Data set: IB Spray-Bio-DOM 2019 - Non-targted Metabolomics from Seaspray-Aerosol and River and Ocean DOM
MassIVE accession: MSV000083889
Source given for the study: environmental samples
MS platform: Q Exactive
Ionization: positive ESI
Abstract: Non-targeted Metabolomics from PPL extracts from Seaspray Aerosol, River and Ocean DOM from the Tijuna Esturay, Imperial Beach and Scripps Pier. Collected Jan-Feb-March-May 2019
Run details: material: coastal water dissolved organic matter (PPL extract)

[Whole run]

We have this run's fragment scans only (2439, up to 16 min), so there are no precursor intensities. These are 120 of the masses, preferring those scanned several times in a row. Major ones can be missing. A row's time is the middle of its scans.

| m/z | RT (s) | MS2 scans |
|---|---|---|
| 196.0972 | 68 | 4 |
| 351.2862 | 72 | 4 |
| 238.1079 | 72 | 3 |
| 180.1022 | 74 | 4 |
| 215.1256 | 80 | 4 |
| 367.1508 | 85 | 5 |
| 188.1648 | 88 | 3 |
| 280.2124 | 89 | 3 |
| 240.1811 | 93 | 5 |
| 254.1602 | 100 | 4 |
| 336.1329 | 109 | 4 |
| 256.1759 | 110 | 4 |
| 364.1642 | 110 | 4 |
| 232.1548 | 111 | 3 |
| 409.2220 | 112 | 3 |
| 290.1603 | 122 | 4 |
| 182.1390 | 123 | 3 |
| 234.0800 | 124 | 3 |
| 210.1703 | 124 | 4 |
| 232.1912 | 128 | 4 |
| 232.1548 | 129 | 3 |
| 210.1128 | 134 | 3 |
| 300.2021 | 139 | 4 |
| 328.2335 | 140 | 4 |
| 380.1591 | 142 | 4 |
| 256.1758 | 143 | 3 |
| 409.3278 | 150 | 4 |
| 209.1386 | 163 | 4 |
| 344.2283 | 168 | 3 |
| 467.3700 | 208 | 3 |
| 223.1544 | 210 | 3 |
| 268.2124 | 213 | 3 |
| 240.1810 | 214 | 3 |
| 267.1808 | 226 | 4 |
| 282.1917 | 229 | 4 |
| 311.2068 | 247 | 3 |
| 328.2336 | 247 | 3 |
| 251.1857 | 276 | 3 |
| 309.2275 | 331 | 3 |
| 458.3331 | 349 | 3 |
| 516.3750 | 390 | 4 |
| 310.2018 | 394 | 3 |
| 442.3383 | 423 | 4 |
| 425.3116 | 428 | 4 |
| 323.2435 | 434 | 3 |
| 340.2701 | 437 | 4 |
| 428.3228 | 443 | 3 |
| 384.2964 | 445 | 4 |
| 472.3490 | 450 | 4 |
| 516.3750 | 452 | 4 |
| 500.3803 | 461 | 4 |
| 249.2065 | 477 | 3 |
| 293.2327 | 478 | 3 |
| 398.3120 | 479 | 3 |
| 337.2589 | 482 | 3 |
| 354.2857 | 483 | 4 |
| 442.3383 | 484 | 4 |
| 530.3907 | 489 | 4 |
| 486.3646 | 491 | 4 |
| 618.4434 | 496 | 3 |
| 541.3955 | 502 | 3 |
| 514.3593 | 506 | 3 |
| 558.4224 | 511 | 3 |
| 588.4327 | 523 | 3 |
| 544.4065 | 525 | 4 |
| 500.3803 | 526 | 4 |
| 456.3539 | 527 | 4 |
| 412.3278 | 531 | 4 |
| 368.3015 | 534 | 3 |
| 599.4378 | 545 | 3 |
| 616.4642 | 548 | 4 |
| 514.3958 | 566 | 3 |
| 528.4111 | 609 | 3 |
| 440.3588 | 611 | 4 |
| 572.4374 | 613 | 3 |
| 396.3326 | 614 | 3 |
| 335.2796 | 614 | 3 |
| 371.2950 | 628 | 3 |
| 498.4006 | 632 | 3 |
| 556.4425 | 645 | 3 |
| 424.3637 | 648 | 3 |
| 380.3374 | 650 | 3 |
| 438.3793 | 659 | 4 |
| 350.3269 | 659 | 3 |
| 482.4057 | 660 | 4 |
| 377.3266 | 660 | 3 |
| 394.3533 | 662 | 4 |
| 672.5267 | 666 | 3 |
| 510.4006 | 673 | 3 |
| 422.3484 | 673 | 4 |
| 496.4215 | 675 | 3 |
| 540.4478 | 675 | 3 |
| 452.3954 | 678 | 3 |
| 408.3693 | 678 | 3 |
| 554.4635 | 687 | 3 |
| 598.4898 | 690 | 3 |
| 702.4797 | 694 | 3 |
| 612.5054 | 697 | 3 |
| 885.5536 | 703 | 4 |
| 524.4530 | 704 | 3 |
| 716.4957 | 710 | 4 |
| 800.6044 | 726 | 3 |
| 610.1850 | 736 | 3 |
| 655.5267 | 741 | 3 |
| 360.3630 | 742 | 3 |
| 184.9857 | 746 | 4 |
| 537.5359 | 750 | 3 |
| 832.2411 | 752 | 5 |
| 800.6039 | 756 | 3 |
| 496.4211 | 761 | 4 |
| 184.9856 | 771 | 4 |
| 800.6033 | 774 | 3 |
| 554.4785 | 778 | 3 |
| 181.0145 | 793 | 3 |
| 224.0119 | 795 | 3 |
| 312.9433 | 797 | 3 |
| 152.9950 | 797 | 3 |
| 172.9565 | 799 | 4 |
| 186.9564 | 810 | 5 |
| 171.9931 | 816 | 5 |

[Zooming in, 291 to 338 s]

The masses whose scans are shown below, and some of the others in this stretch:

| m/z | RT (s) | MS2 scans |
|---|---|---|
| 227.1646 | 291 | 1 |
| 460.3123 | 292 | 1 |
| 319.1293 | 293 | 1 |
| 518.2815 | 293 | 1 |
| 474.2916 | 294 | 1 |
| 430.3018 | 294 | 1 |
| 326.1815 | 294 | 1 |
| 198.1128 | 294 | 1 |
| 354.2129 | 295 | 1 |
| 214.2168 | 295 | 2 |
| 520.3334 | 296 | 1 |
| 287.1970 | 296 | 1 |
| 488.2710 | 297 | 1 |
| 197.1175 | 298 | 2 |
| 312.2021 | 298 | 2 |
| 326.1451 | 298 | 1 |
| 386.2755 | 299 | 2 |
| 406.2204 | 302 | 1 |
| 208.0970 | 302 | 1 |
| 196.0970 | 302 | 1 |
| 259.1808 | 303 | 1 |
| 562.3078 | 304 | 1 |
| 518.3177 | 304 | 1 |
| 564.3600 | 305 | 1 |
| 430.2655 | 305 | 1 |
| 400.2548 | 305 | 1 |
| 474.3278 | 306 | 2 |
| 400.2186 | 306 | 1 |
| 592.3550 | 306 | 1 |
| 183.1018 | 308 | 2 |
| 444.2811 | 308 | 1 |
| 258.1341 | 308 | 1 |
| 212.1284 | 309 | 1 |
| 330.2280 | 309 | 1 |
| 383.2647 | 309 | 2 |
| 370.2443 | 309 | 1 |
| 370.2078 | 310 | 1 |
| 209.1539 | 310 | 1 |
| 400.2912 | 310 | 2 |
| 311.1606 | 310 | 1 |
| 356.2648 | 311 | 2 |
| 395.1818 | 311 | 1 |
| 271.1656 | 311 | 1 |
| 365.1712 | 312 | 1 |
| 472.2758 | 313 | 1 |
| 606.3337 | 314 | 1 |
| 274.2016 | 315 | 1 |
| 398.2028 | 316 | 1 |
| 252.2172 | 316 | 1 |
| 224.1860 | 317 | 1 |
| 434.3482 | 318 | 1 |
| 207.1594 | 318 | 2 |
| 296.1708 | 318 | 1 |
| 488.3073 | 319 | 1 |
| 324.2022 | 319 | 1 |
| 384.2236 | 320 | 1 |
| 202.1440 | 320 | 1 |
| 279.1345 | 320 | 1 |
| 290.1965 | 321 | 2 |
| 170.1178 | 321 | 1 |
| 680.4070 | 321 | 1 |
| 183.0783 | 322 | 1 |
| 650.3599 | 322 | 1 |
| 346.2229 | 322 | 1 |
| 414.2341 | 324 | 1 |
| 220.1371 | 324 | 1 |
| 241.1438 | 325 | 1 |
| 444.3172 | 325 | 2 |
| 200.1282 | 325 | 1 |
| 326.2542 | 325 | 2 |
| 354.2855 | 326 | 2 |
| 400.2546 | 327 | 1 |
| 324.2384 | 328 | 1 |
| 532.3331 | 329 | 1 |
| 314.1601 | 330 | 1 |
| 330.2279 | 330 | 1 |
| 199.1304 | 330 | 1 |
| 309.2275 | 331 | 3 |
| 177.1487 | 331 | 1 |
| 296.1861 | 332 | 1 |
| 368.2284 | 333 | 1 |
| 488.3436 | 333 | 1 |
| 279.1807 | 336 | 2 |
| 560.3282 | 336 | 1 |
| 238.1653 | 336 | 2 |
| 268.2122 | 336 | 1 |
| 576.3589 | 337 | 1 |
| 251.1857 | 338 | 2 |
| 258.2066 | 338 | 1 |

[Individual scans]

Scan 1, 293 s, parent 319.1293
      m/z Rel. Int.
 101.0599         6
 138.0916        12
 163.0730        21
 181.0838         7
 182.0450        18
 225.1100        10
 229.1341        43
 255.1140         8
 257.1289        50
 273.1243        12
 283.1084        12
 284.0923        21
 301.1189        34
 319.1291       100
Best ion formula, uncertain: C16H19N2O5+. Estimated probability 0.65.
Peak assignments:
- m/z 101.0599 C5H9O2+
- m/z 138.0916 C8H12NO+
- m/z 182.0450 C8H8NO4+
- m/z 229.1341 C14H17N2O+
- m/z 255.1140 C15H15N2O2+
- m/z 257.1289 C15H17N2O2+
- m/z 273.1243 C15H17N2O3+
- m/z 283.1084 C16H15N2O3+
- m/z 284.0923 C16H14NO4+
- m/z 301.1189 C16H17N2O4+
- m/z 319.1291 C16H19N2O5+ precursor

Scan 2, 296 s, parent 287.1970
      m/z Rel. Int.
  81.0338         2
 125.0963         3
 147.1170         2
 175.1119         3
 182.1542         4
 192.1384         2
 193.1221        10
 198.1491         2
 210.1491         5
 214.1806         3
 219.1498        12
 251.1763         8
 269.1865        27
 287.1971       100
Best ion formula, uncertain: C14H27N2O4+. Estimated probability 0.82.
Peak assignments:
- m/z 81.0338 C5H5O+
- m/z 125.0963 C8H13O+
- m/z 147.1170 C11H15+
- m/z 175.1119 C12H15O+
- m/z 182.1542 C11H20NO+
- m/z 192.1384 C12H18NO+
- m/z 193.1221 C12H17O2+
- m/z 198.1491 C11H20NO2+
- m/z 210.1491 C12H20NO2+
- m/z 214.1806 C12H24NO2+
- m/z 219.1498 C13H19N2O+
- m/z 251.1763 C14H23N2O2+
- m/z 269.1865 C14H25N2O3+
- m/z 287.1971 C14H27N2O4+ precursor

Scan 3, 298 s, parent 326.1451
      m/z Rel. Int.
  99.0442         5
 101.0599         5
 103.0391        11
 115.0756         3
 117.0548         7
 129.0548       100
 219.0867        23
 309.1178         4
Ion C12H24NO9+, likely [M+NH4]+ of C12H20O9; structure open. Estimated probability 0.99.
Peak assignments:
- m/z 99.0442 C5H7O2+
- m/z 101.0599 C5H9O2+
- m/z 103.0391 C4H7O3+
- m/z 117.0548 C5H9O3+
- m/z 129.0548 C6H9O3+
- m/z 219.0867 C9H15O6+
- m/z 309.1178 C12H21O9+
Ranked candidates for C12H20O9 [M+NH4]+:
- 0.31 methyl 2-[2,3-bis(2-methoxy-2-oxoethoxy)propoxy]acetate, COC(=O)COCC(COCC(=O)OC)OCC(=O)OC
- 0.06 2,3-bis(acetyloxymethoxy)propoxymethyl acetate, CC(=O)OCOCC(COCOC(C)=O)OCOC(C)=O
- 0.04 2,3-bis(2-hydroxypropanoyloxy)propyl 2-hydroxypropanoate, CC(O)C(=O)OCC(COC(=O)C(C)O)OC(=O)C(C)O
- 0.59 not listed

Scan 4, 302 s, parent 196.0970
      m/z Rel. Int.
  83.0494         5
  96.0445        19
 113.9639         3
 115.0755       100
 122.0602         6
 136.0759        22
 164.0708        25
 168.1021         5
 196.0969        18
Ion formula C10H14NO3+; adduct and structure open. Estimated probability 0.96.
Peak assignments:
- m/z 83.0494 C5H7O+
- m/z 96.0445 C5H6NO+
- m/z 115.0755 C6H11O2+
- m/z 122.0602 C7H8NO+
- m/z 136.0759 C8H10NO+
- m/z 164.0708 C9H10NO2+
- m/z 168.1021 C9H14NO2+
- m/z 196.0969 C10H14NO3+ precursor

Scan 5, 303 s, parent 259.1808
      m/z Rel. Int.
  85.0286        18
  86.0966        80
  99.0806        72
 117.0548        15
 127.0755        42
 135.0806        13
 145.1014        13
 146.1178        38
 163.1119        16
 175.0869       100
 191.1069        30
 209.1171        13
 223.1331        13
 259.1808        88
Best ion formula, uncertain: C16H23N2O+. Estimated probability 0.60.
Peak assignments:
- m/z 86.0966 C5H12N+
- m/z 99.0806 C6H11O+
- m/z 135.0806 C9H11O+
- m/z 145.1014 C11H13+
- m/z 163.1119 C11H15O+
- m/z 175.0869 C10H11N2O+
- m/z 259.1808 C16H23N2O+ precursor

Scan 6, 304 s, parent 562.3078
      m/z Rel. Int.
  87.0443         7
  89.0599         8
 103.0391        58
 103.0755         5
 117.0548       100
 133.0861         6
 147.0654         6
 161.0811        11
Tentatively COC(=O)COCCOCCOCCOCCOCCOCCOCCOCCOCCOCC(=O)O (C23H44O14, [M+NH4]+). Estimated probability 0.63. Class: Carboxylic acids and derivatives.
Peak assignments:
- m/z 87.0443 C4H7O2+
- m/z 89.0599 C4H9O2+
- m/z 103.0391 C4H7O3+
- m/z 103.0755 C5H11O2+
- m/z 117.0548 C5H9O3+
- m/z 133.0861 C6H13O3+
- m/z 147.0654 C6H11O4+
- m/z 161.0811 C7H13O4+
Ranked candidates for C23H44O14 [M+NH4]+:
- 0.63 COC(=O)COCCOCCOCCOCCOCCOCCOCCOCCOCCOCC(=O)O
- 0.37 not listed

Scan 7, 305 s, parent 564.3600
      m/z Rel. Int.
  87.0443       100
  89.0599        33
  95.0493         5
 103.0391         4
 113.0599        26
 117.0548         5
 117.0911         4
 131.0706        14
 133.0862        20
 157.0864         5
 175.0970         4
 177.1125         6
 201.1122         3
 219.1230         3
Likely dodecaethylene glycol, OCCOCCOCCOCCOCCOCCOCCOCCOCCOCCOCCOCCO (C24H50O13, [M+NH4]+). Estimated probability 0.86. Class: Organooxygen compounds.
Peak assignments:
- m/z 87.0443 C4H7O2+
- m/z 89.0599 C4H9O2+
- m/z 95.0493 C6H7O+
- m/z 113.0599 C6H9O2+
- m/z 117.0548 C5H9O3+
- m/z 117.0911 C6H13O2+
- m/z 131.0706 C6H11O3+
- m/z 133.0862 C6H13O3+
- m/z 157.0864 C8H13O3+
- m/z 175.0970 C8H15O4+
- m/z 177.1125 C8H17O4+
Ranked candidates for C24H50O13 [M+NH4]+:
- 0.86 dodecaethylene glycol, OCCOCCOCCOCCOCCOCCOCCOCCOCCOCCOCCOCCO
- 0.14 not listed

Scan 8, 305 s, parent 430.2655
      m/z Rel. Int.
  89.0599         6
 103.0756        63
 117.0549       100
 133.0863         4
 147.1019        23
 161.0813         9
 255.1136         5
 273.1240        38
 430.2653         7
Tentatively COCCOCCOCCOCCOCCOCCOCCOCC(=O)OC (C18H36O10, [M+NH4]+). Estimated probability 0.68. Class: Carboxylic acids and derivatives.
Peak assignments:
- m/z 89.0599 C4H9O2+
- m/z 103.0756 C5H11O2+
- m/z 117.0549 C5H9O3+
- m/z 133.0863 C6H13O3+
- m/z 147.1019 C7H15O3+
- m/z 161.0813 C7H13O4+
- m/z 430.2653 C18H40NO10+ precursor
Ranked candidates for C18H36O10 [M+NH4]+:
- 0.68 COCCOCCOCCOCCOCCOCCOCCOCC(=O)OC
- 0.05 COCCOCCOCCOCCOCCOCCOCCOCCC(=O)O
- 0.27 not listed

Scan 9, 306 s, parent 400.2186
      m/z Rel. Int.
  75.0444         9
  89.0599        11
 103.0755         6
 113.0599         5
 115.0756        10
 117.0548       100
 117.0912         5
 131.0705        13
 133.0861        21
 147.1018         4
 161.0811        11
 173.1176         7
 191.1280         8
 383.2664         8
Ion C16H34NO10+, likely [M+NH4]+ of C16H30O10; structure open. Estimated probability 0.72. Class: Carboxylic acids and derivatives.
Peak assignments:
- m/z 75.0444 C3H7O2+
- m/z 89.0599 C4H9O2+
- m/z 103.0755 C5H11O2+
- m/z 113.0599 C6H9O2+
- m/z 115.0756 C6H11O2+
- m/z 117.0548 C5H9O3+
- m/z 117.0912 C6H13O2+
- m/z 131.0705 C6H11O3+
- m/z 133.0861 C6H13O3+
- m/z 161.0811 C7H13O4+
- m/z 173.1176 C9H17O3+
- m/z 191.1280 C9H19O4+

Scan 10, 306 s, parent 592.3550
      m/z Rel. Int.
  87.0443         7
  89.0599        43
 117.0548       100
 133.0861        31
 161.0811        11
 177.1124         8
Likely COC(=O)COCCOCCOCCOCCOCCOCCOCCOCCOCCOCCOCCO (C25H50O14, [M+NH4]+). Estimated probability 0.74. Class: Carboxylic acids and derivatives.
Peak assignments:
- m/z 87.0443 C4H7O2+
- m/z 89.0599 C4H9O2+
- m/z 117.0548 C5H9O3+
- m/z 133.0861 C6H13O3+
- m/z 161.0811 C7H13O4+
- m/z 177.1124 C8H17O4+
Ranked candidates for C25H50O14 [M+NH4]+:
- 0.74 COC(=O)COCCOCCOCCOCCOCCOCCOCCOCCOCCOCCOCCO
- 0.26 not listed

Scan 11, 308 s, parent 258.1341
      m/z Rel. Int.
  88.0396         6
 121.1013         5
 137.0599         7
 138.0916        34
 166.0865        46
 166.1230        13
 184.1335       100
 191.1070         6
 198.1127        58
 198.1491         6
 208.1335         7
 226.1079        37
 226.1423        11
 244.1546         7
Ion formula C12H20NO5+; adduct and structure open. Estimated probability 0.99.
Peak assignments:
- m/z 88.0396 C3H6NO2+
- m/z 121.1013 C9H13+
- m/z 137.0599 C8H9O2+
- m/z 138.0916 C8H12NO+
- m/z 166.0865 C9H12NO2+
- m/z 166.1230 C10H16NO+
- m/z 184.1335 C10H18NO2+
- m/z 198.1127 C10H16NO3+
- m/z 226.1079 C11H16NO4+

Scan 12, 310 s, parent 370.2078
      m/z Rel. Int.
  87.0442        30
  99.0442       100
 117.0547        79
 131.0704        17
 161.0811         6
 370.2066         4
[M+NH4]+ of C15H28O9; a weak lead is COC(=O)CCOCCOCCOCCOCCOCCC(=O)O or something close to it. Estimated probability 0.51. Class: Carboxylic acids and derivatives.
Peak assignments:
- m/z 87.0442 C4H7O2+
- m/z 99.0442 C5H7O2+
- m/z 117.0547 C5H9O3+
- m/z 131.0704 C6H11O3+
- m/z 161.0811 C7H13O4+
- m/z 370.2066 C15H32NO9+ precursor
Ranked candidates for C15H28O9 [M+NH4]+:
- 0.36 COC(=O)CCOCCOCCOCCOCCOCCC(=O)O
- 0.16 COC(=O)CCOCCOCCOCCOCCOCC(=O)OC
- 0.48 not listed

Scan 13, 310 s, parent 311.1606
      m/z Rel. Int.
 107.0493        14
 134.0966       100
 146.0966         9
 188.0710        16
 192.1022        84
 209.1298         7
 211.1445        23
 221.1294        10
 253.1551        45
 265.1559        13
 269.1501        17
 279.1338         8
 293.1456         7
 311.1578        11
Best ion formula, uncertain: C15H23N2O5+. Estimated probability 0.61.
Peak assignments:
- m/z 107.0493 C7H7O+
- m/z 134.0966 C9H12N+
- m/z 146.0966 C10H12N+
- m/z 192.1022 C11H14NO2+
- m/z 209.1298 C11H17N2O2+
- m/z 211.1445 C11H19N2O2+
- m/z 221.1294 C12H17N2O2+
- m/z 253.1551 C13H21N2O3+
- m/z 265.1559 C14H21N2O3+
- m/z 269.1501 C13H21N2O4+
- m/z 279.1338 C14H19N2O4+
- m/z 311.1578 C15H23N2O5+ precursor

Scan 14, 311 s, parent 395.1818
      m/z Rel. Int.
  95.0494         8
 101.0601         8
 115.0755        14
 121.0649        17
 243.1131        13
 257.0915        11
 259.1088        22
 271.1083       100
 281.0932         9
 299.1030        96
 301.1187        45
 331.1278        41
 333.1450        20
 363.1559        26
Precursor loses CH4O to 363.1559. Ranked ion formulas (unconfirmed): C19H27N2O7+ 0.54. The first would be C19H26N2O7 as [M+H]+. Assuming C19H27N2O7+: assigned ions: 363.1559 C18H23N2O6+, 333.1450 C17H21N2O5+, 301.1187 C16H17N2O4+, 299.1030 C16H15N2O4+, 281.0932 C16H13N2O3+, 259.1088 C14H15N2O3+, 243.1131 C14H15N2O2+, 121.0649 C8H9O+, 115.0755 C6H11O2+, 101.0601 C5H9O2+, 95.0494 C6H7O+.

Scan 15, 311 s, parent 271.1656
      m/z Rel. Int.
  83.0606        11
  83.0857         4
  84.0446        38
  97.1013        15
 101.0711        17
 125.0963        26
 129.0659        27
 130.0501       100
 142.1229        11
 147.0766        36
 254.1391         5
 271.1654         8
Ion C13H23N2O4+, likely [M+H]+ of C13H22N2O4; structure open. Estimated probability 0.91. Class: Carboxylic acids and derivatives.
Peak assignments:
- m/z 83.0606 C4H7N2+
- m/z 83.0857 C6H11+
- m/z 84.0446 C4H6NO+
- m/z 97.1013 C7H13+
- m/z 101.0711 C4H9N2O+
- m/z 125.0963 C8H13O+
- m/z 129.0659 C5H9N2O2+
- m/z 130.0501 C5H8NO3+
- m/z 142.1229 C8H16NO+
- m/z 147.0766 C5H11N2O3+
- m/z 254.1391 C13H20NO4+
- m/z 271.1654 C13H23N2O4+ precursor

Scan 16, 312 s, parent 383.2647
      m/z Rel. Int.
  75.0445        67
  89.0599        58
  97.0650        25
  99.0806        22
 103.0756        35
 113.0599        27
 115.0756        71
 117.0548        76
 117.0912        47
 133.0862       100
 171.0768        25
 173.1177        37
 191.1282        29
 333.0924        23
Ion C18H39O8+, likely [M+H]+ of C18H38O8; structure open. Estimated probability 0.87. Class: Organooxygen compounds.
Peak assignments:
- m/z 75.0445 C3H7O2+
- m/z 89.0599 C4H9O2+
- m/z 97.0650 C6H9O+
- m/z 99.0806 C6H11O+
- m/z 103.0756 C5H11O2+
- m/z 113.0599 C6H9O2+
- m/z 115.0756 C6H11O2+
- m/z 117.0548 C5H9O3+
- m/z 117.0912 C6H13O2+
- m/z 133.0862 C6H13O3+
- m/z 173.1177 C9H17O3+
- m/z 191.1282 C9H19O4+

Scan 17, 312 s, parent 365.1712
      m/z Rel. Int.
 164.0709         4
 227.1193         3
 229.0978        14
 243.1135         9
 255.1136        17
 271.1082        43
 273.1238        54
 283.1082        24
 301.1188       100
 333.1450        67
Ion C18H25N2O6+, likely [M+H]+ of C18H24N2O6; structure open. Estimated probability 0.95.
Peak assignments:
- m/z 164.0709 C9H10NO2+
- m/z 229.0978 C13H13N2O2+
- m/z 243.1135 C14H15N2O2+
- m/z 255.1136 C15H15N2O2+
- m/z 271.1082 C15H15N2O3+
- m/z 273.1238 C15H17N2O3+
- m/z 283.1082 C16H15N2O3+
- m/z 301.1188 C16H17N2O4+
- m/z 333.1450 C17H21N2O5+

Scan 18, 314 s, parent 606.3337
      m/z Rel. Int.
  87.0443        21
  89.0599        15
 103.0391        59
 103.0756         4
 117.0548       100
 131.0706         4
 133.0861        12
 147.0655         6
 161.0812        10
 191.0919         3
Likely COC(=O)COCCOCCOCCOCCOCCOCCOCCOCCOCCOCCOCC(=O)O (C25H48O15, [M+NH4]+). Estimated probability 0.71. Class: Carboxylic acids and derivatives.
Peak assignments:
- m/z 87.0443 C4H7O2+
- m/z 89.0599 C4H9O2+
- m/z 103.0391 C4H7O3+
- m/z 103.0756 C5H11O2+
- m/z 117.0548 C5H9O3+
- m/z 131.0706 C6H11O3+
- m/z 133.0861 C6H13O3+
- m/z 147.0655 C6H11O4+
- m/z 161.0812 C7H13O4+
Ranked candidates for C25H48O15 [M+NH4]+:
- 0.71 COC(=O)COCCOCCOCCOCCOCCOCCOCCOCCOCCOCCOCC(=O)O
- 0.29 not listed

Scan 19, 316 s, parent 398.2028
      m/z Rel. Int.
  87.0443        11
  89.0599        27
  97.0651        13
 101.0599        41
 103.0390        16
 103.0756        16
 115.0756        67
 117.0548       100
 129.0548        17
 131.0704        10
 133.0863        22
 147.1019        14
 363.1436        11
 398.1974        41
Ranked ion formulas (unconfirmed): C16H32NO10+ 0.79. Assuming C16H32NO10+: assigned product ions: 147.1019 C7H15O3+, 133.0863 C6H13O3+, 131.0704 C6H11O3+, 129.0548 C6H9O3+, 117.0548 C5H9O3+, 115.0756 C6H11O2+, 103.0756 C5H11O2+, 103.0390 C4H7O3+, 101.0599 C5H9O2+, 97.0651 C6H9O+, 89.0599 C4H9O2+, 87.0443 C4H7O2+.

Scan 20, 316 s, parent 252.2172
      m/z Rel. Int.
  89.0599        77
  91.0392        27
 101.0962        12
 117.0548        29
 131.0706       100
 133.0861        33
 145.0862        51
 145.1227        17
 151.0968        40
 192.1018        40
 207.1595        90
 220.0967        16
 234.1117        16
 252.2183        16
Ion C12H30NO4+, likely [M+NH4]+ of C12H26O4; structure open. Estimated probability 0.79.
Peak assignments:
- m/z 89.0599 C4H9O2+
- m/z 91.0392 C3H7O3+
- m/z 101.0962 C6H13O+
- m/z 117.0548 C5H9O3+
- m/z 131.0706 C6H11O3+
- m/z 133.0861 C6H13O3+
- m/z 151.0968 C6H15O4+
- m/z 207.1595 C10H23O4+
- m/z 252.2183 C12H30NO4+ precursor

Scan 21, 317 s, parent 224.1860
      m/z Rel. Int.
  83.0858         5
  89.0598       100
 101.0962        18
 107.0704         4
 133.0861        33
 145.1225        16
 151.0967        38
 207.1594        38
[M+NH4]+ of C10H22O4: Triethylene glycol monobutyl ether, CCCCOCCOCCOCCO. Estimated probability 0.96. Class: Organooxygen compounds.
Peak assignments:
- m/z 83.0858 C6H11+
- m/z 89.0598 C4H9O2+
- m/z 101.0962 C6H13O+
- m/z 145.1225 C8H17O2+
- m/z 151.0967 C6H15O4+
- m/z 207.1594 C10H23O4+
Ranked candidates for C10H22O4 [M+NH4]+:
- 0.96 Triethylene glycol monobutyl ether, CCCCOCCOCCOCCO
- 0.04 not listed

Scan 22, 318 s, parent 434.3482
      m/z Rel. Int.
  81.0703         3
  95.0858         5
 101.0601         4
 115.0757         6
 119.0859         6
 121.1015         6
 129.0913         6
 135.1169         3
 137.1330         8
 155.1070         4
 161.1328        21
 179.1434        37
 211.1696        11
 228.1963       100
Best ion formula, uncertain: C23H48NO6+. Estimated probability 0.74.
Peak assignments:
- m/z 95.0858 C7H11+
- m/z 101.0601 C5H9O2+
- m/z 115.0757 C6H11O2+
- m/z 119.0859 C9H11+
- m/z 121.1015 C9H13+
- m/z 129.0913 C7H13O2+
- m/z 137.1330 C10H17+
- m/z 161.1328 C12H17+
- m/z 179.1434 C12H19O+
- m/z 211.1696 C13H23O2+
- m/z 228.1963 C13H26NO2+

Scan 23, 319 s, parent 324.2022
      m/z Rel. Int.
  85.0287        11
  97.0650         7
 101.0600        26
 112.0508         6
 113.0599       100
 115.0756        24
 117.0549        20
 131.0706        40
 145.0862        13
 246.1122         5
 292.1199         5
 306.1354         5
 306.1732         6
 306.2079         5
Ion C14H30NO7+, likely [M+NH4]+ of C14H26O7; structure open. Estimated probability 0.73.
Peak assignments:
- m/z 85.0287 C4H5O2+
- m/z 97.0650 C6H9O+
- m/z 101.0600 C5H9O2+
- m/z 113.0599 C6H9O2+
- m/z 115.0756 C6H11O2+
- m/z 117.0549 C5H9O3+
- m/z 131.0706 C6H11O3+
- m/z 145.0862 C7H13O3+

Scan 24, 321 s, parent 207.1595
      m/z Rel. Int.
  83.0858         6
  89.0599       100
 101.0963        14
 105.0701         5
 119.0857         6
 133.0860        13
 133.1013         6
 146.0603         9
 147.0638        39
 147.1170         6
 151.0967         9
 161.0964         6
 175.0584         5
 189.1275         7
Elutes with scan 21, and the two masses fit one molecule, C10H22O4, as [M+NH4]+ there and [M+H]+ here. [M+H]+ of C10H22O4; a weak lead is Triethylene glycol monobutyl ether, CCCCOCCOCCOCCO or something close to it. Estimated probability 0.66. Class: Organooxygen compounds.
Peak assignments:
- m/z 83.0858 C6H11+
- m/z 89.0599 C4H9O2+
- m/z 101.0963 C6H13O+
- m/z 105.0701 C8H9+
- m/z 119.0857 C9H11+
- m/z 133.0860 C6H13O3+
- m/z 151.0967 C6H15O4+
Ranked candidates for C10H22O4 [M+H]+:
- 0.13 Triethylene glycol monobutyl ether, CCCCOCCOCCOCCO
- 0.87 not listed

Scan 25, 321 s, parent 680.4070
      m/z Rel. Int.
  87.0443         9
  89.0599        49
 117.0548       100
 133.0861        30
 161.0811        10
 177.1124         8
Tentatively COC(=O)COCCOCCOCCOCCOCCOCCOCCOCCOCCOCCOCCOCCOCCO (C29H58O16, [M+NH4]+). Estimated probability 0.69. Class: Carboxylic acids and derivatives.
Peak assignments:
- m/z 87.0443 C4H7O2+
- m/z 89.0599 C4H9O2+
- m/z 117.0548 C5H9O3+
- m/z 133.0861 C6H13O3+
- m/z 161.0811 C7H13O4+
- m/z 177.1124 C8H17O4+
Ranked candidates for C29H58O16 [M+NH4]+:
- 0.69 COC(=O)COCCOCCOCCOCCOCCOCCOCCOCCOCCOCCOCCOCCOCCO
- 0.03 O=C(O)CCOCCOCCOCCOCCOCCOCCOCCOCCOCCOCCOCCOCCOCCO
- 0.28 not listed

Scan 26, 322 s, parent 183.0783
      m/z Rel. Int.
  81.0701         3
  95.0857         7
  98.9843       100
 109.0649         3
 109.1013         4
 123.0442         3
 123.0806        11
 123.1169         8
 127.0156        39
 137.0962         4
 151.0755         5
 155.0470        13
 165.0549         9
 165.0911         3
[M+H]+ of C6H15O4P: Triethyl phosphate, CCOP(=O)(OCC)OCC. Estimated probability 0.91. Class: Organic phosphoric acids and derivatives. A better scan would help confirm this.
Peak assignments:
- m/z 98.9843 H4O4P+
- m/z 127.0156 C2H8O4P+
- m/z 155.0470 C4H12O4P+
Ranked candidates for C6H15O4P [M+H]+:
- 0.91 Triethyl phosphate, CCOP(=O)(OCC)OCC
- 0.09 not listed

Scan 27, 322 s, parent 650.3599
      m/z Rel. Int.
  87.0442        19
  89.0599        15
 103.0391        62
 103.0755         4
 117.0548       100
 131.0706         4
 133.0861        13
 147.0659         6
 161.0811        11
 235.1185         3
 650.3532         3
Tentatively COC(=O)COCCOCCOCCOCCOCCOCCOCCOCCOCCOCCOCCOCC(=O)O (C27H52O16, [M+NH4]+). Estimated probability 0.70. Class: Carboxylic acids and derivatives.
Peak assignments:
- m/z 87.0442 C4H7O2+
- m/z 89.0599 C4H9O2+
- m/z 103.0391 C4H7O3+
- m/z 117.0548 C5H9O3+
- m/z 131.0706 C6H11O3+
- m/z 133.0861 C6H13O3+
- m/z 147.0659 C6H11O4+
- m/z 161.0811 C7H13O4+
- m/z 650.3532 C27H56NO16+ precursor
Ranked candidates for C27H52O16 [M+NH4]+:
- 0.70 COC(=O)COCCOCCOCCOCCOCCOCCOCCOCCOCCOCCOCCOCC(=O)O
- 0.30 not listed

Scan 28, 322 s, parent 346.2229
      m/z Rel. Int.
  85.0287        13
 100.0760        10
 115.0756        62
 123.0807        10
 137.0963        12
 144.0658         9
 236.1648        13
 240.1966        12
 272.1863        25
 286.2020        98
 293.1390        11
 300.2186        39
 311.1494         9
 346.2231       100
Ion C17H32NO6+, likely [M+H]+ of C17H31NO6; structure open. Estimated probability 0.81.
Peak assignments:
- m/z 85.0287 C4H5O2+
- m/z 100.0760 C5H10NO+
- m/z 115.0756 C6H11O2+
- m/z 123.0807 C8H11O+
- m/z 137.0963 C9H13O+
- m/z 144.0658 C6H10NO3+
- m/z 236.1648 C14H22NO2+
- m/z 240.1966 C14H26NO2+
- m/z 272.1863 C14H26NO4+
- m/z 286.2020 C15H28NO4+
- m/z 346.2231 C17H32NO6+ precursor

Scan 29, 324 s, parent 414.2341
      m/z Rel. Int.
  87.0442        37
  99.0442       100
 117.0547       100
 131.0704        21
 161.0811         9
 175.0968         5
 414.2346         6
Ion C17H36NO10+, likely [M+NH4]+ of C17H32O10; structure open. Estimated probability 0.98. Class: Carboxylic acids and derivatives.
Peak assignments:
- m/z 87.0442 C4H7O2+
- m/z 99.0442 C5H7O2+
- m/z 117.0547 C5H9O3+
- m/z 131.0704 C6H11O3+
- m/z 161.0811 C7H13O4+
- m/z 175.0968 C8H15O4+
- m/z 414.2346 C17H36NO10+ precursor
Ranked candidates for C17H32O10 [M+NH4]+:
- 0.22 COC(=O)CCOCCOCCOCCOCCOCCOCCC(=O)O
- 0.10 COC(=O)CCOCCOCCOCCOCCOCCOCC(=O)OC
- 0.68 not listed

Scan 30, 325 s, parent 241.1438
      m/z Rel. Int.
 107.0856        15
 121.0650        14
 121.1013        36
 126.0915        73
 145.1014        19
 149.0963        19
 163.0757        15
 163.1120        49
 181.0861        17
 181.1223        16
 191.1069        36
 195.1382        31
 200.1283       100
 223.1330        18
Ion C13H21O4+, likely [M+H]+ of C13H20O4; structure open. Estimated probability 0.84.
Peak assignments:
- m/z 107.0856 C8H11+
- m/z 121.0650 C8H9O+
- m/z 121.1013 C9H13+
- m/z 145.1014 C11H13+
- m/z 149.0963 C10H13O+
- m/z 163.0757 C10H11O2+
- m/z 163.1120 C11H15O+
- m/z 181.0861 C10H13O3+
- m/z 181.1223 C11H17O2+
- m/z 191.1069 C12H15O2+
- m/z 195.1382 C12H19O2+
- m/z 223.1330 C13H19O3+

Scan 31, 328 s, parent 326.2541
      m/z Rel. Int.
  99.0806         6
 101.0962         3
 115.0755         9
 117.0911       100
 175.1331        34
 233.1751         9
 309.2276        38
[M+NH4]+ of C15H32O6; a weak lead is PPG (5), CC(O)COC(C)COC(C)COC(C)COC(C)CO or something close to it. Estimated probability 0.57. Class: Organooxygen compounds.
Peak assignments:
- m/z 99.0806 C6H11O+
- m/z 115.0755 C6H11O2+
- m/z 117.0911 C6H13O2+
- m/z 175.1331 C9H19O3+
- m/z 233.1751 C12H25O4+
- m/z 309.2276 C15H33O6+
Ranked candidates for C15H32O6 [M+NH4]+:
- 0.33 PPG (5), CC(O)COC(C)COC(C)COC(C)COC(C)CO
- 0.22 OCCCOCCCOCCCOCCCOCCCO
- 0.06 CC(O)COCC(C)OCC(C)OCC(C)OCC(C)O (in silico)
- 0.04 CC(O)COC(C)COCC(C)OCC(C)OCC(C)O
- 0.03 CC(O)COCC(C)OC(C)COCC(C)OC(C)CO
- 0.32 not listed

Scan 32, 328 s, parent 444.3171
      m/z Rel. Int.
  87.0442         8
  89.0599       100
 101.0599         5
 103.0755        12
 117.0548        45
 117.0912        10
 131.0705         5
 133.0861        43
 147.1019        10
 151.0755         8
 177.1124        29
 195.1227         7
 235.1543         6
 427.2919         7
[M+NH4]+ of C20H42O9; a weak lead is OCCOCCOCCOCCCCOCCCCOCCOCCOCCO or something close to it. Estimated probability 0.51. Class: Organooxygen compounds.
Peak assignments:
- m/z 87.0442 C4H7O2+
- m/z 89.0599 C4H9O2+
- m/z 101.0599 C5H9O2+
- m/z 103.0755 C5H11O2+
- m/z 117.0548 C5H9O3+
- m/z 117.0912 C6H13O2+
- m/z 131.0705 C6H11O3+
- m/z 133.0861 C6H13O3+
- m/z 147.1019 C7H15O3+
- m/z 151.0755 C9H11O2+
- m/z 177.1124 C8H17O4+
- m/z 195.1227 C8H19O5+
- m/z 235.1543 C11H23O5+
- m/z 427.2919 C20H43O9+

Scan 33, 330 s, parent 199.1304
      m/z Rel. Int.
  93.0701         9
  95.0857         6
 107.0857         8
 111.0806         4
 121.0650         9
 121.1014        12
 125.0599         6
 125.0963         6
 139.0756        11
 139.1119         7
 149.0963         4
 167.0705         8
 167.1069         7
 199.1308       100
Best ion formula, uncertain: C9H20NaO3+. Another ion of the same compound would help confirm this.

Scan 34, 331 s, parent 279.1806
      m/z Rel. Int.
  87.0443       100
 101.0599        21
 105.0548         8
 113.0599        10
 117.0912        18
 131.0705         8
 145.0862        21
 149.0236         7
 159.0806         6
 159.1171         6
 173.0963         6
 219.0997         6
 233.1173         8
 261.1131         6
Ion C13H27O6+, likely [M+H]+ of C13H26O6; structure open. Estimated probability 0.89.
Peak assignments:
- m/z 87.0443 C4H7O2+
- m/z 101.0599 C5H9O2+
- m/z 105.0548 C4H9O3+
- m/z 113.0599 C6H9O2+
- m/z 117.0912 C6H13O2+
- m/z 131.0705 C6H11O3+
- m/z 145.0862 C7H13O3+
- m/z 159.1171 C12H15+

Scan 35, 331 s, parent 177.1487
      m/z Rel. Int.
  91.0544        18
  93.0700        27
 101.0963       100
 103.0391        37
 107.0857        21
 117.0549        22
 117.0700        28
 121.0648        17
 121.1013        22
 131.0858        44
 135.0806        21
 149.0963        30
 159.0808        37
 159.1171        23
Ion C9H21O3+, likely [M+H]+ of C9H20O3; structure open.

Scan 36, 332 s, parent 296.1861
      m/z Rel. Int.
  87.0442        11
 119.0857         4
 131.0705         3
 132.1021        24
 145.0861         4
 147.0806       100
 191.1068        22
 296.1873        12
Ion formula C16H26NO4+; adduct and structure open. Estimated probability 0.91. Class: Benzene and substituted derivatives.
Peak assignments:
- m/z 87.0442 C4H7O2+
- m/z 132.1021 C6H14NO2+
- m/z 147.0806 C10H11O+
- m/z 191.1068 C12H15O2+
- m/z 296.1873 C16H26NO4+ precursor

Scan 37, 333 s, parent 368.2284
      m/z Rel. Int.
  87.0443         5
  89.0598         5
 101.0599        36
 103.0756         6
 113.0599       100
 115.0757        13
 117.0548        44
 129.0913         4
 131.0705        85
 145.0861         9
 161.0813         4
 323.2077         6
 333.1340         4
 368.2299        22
Ion C16H34NO8+, likely [M+NH4]+ of C16H30O8; structure open. Estimated probability 0.87.
Peak assignments:
- m/z 87.0443 C4H7O2+
- m/z 89.0598 C4H9O2+
- m/z 101.0599 C5H9O2+
- m/z 103.0756 C5H11O2+
- m/z 113.0599 C6H9O2+
- m/z 115.0757 C6H11O2+
- m/z 117.0548 C5H9O3+
- m/z 131.0705 C6H11O3+
- m/z 145.0861 C7H13O3+
- m/z 161.0813 C7H13O4+
- m/z 323.2077 C15H31O7+
- m/z 368.2299 C16H34NO8+ precursor

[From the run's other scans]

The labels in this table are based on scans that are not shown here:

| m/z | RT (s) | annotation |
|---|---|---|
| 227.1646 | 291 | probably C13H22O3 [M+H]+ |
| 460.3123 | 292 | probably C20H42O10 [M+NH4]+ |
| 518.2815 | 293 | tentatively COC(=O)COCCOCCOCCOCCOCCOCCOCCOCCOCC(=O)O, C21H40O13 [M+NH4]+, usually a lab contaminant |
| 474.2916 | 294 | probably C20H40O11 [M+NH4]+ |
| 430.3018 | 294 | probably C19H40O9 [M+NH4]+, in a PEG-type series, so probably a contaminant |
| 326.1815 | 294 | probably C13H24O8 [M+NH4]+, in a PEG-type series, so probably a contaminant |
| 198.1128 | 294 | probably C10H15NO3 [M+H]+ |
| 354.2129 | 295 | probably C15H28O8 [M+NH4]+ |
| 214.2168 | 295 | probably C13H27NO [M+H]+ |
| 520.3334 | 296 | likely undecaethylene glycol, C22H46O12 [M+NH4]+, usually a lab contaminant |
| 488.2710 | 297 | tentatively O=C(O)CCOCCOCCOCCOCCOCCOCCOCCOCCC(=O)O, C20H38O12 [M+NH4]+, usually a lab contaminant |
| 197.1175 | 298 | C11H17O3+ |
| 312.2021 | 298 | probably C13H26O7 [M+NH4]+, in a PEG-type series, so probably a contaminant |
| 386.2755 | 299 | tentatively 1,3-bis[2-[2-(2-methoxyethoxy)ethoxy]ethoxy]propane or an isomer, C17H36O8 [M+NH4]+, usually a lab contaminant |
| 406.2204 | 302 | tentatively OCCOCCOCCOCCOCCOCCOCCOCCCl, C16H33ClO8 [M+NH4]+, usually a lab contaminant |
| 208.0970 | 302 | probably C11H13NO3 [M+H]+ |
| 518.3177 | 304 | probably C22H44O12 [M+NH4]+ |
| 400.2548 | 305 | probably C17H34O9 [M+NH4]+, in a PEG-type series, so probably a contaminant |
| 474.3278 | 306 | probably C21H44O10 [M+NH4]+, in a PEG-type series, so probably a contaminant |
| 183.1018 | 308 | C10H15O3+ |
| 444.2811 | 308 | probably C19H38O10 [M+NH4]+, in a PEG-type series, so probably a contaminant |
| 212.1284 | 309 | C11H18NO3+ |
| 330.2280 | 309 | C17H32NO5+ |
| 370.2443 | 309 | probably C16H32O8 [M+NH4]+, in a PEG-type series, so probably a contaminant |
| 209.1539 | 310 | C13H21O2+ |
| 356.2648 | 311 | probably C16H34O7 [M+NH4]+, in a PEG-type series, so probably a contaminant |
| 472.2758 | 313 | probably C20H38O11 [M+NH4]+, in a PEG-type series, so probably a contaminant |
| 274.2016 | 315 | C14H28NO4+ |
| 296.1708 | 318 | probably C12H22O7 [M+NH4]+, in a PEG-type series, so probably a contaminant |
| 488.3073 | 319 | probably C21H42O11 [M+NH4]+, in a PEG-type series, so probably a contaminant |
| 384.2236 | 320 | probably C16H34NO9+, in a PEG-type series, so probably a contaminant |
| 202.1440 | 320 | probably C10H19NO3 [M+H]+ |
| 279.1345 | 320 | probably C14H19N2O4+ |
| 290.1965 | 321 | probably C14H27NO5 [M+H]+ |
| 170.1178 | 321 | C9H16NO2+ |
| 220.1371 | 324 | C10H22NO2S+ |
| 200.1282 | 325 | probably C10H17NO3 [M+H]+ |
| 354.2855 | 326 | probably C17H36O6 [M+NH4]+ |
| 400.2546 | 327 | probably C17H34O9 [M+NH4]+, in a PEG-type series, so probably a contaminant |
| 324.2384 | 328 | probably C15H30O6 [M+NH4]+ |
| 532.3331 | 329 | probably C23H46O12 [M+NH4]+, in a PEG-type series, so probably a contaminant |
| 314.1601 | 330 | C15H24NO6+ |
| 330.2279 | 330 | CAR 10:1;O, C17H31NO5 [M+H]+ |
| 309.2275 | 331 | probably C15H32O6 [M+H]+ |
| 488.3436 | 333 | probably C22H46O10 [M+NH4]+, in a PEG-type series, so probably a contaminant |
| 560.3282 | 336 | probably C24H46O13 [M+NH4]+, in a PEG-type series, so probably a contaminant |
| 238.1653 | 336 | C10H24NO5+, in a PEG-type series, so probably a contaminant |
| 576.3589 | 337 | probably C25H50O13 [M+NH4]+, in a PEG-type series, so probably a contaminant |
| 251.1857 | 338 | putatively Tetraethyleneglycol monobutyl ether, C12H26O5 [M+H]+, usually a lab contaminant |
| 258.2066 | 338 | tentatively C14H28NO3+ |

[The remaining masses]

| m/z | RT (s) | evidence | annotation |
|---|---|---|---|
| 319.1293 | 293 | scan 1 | tentatively C16H19N2O5+ |
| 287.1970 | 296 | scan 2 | tentatively C14H27N2O4+ |
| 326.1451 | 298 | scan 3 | probably C12H20O9 [M+NH4]+ |
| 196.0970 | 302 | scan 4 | C10H14NO3+ |
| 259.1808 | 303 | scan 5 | tentatively C16H23N2O+ |
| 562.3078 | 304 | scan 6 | tentatively COC(=O)COCCOCCOCCOCCOCCOCCOCCOCCOCCOCC(=O)O, C23H44O14 [M+NH4]+, usually a lab contaminant |
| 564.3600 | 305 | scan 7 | likely dodecaethylene glycol, C24H50O13 [M+NH4]+, usually a lab contaminant |
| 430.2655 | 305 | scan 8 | tentatively COCCOCCOCCOCCOCCOCCOCCOCC(=O)OC, C18H36O10 [M+NH4]+, usually a lab contaminant |
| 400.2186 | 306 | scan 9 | probably C16H30O10 [M+NH4]+ |
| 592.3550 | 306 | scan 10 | likely COC(=O)COCCOCCOCCOCCOCCOCCOCCOCCOCCOCCOCCO, C25H50O14 [M+NH4]+, usually a lab contaminant |
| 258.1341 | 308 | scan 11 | C12H20NO5+ |
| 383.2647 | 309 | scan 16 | probably C18H38O8 [M+H]+ |
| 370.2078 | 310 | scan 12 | tentatively COC(=O)CCOCCOCCOCCOCCOCCC(=O)O or an isomer, C15H28O9 [M+NH4]+, usually a lab contaminant |
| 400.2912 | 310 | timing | probably [M+NH4]+ of the molecule that gives 383.2647 (C18H38O8) |
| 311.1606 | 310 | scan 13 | tentatively C15H23N2O5+ |
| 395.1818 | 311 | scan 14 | unknown |
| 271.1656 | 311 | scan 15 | probably C13H22N2O4 [M+H]+ |
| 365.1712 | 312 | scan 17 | probably C18H24N2O6 [M+H]+ |
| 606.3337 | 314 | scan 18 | likely COC(=O)COCCOCCOCCOCCOCCOCCOCCOCCOCCOCCOCC(=O)O, C25H48O15 [M+NH4]+, usually a lab contaminant |
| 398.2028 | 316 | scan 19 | unknown |
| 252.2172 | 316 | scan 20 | probably C12H26O4 [M+NH4]+ |
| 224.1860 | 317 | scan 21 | Triethylene glycol monobutyl ether, C10H22O4 [M+NH4]+, usually a lab contaminant |
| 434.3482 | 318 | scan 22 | tentatively C23H48NO6+ |
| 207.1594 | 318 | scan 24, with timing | probably [M+H]+ of the molecule that gives 224.1860 (Triethylene glycol monobutyl ether), usually a lab contaminant |
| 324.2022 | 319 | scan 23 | probably C14H26O7 [M+NH4]+ |
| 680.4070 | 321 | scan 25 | tentatively COC(=O)COCCOCCOCCOCCOCCOCCOCCOCCOCCOCCOCCOCCOCCO, C29H58O16 [M+NH4]+, usually a lab contaminant |
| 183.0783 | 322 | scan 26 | likely Triethyl phosphate, C6H15O4P [M+H]+, usually a lab contaminant |
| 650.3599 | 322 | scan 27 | tentatively COC(=O)COCCOCCOCCOCCOCCOCCOCCOCCOCCOCCOCCOCC(=O)O, C27H52O16 [M+NH4]+, usually a lab contaminant |
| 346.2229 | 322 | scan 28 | probably C17H31NO6 [M+H]+ |
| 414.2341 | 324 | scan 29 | probably C17H32O10 [M+NH4]+, in a PEG-type series, so probably a contaminant |
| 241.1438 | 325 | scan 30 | probably C13H20O4 [M+H]+ |
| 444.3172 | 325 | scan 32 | tentatively OCCOCCOCCOCCCCOCCCCOCCOCCOCCO or an isomer, C20H42O9 [M+NH4]+, usually a lab contaminant |
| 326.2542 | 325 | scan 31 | tentatively PPG (5) or an isomer, C15H32O6 [M+NH4]+, usually a lab contaminant |
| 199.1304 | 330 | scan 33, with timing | probably [M+Na]+ of the molecule that gives 177.1487 (C9H20O3) |
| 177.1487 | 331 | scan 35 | probably C9H20O3 [M+H]+ |
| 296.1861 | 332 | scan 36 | C16H26NO4+ |
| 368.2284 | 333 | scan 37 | probably C16H30O8 [M+NH4]+ |
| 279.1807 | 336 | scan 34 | probably C13H26O6 [M+H]+ |
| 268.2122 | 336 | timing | probably [M+NH4]+ of the molecule that gives 251.1857 (putatively Tetraethyleneglycol monobutyl ether), usually a lab contaminant |

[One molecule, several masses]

- At 309 s, 2 masses probably come from one molecule, C18H38O8: 383.2647 [M+H]+ and 400.2912 [M+NH4]+.
- At 317 s, 2 masses probably come from one molecule, Triethylene glycol monobutyl ether (C10H22O4), usually a lab contaminant: 224.1860 [M+NH4]+ and 207.1594 [M+H]+.
- At 331 s, 2 masses probably come from one molecule, C9H20O3: 177.1487 [M+H]+ and 199.1304 [M+Na]+.
- At 338 s, 2 masses probably come from one molecule, putatively Tetraethyleneglycol monobutyl ether (C12H26O5), usually a lab contaminant: 251.1857 [M+H]+ and 268.2122 [M+NH4]+.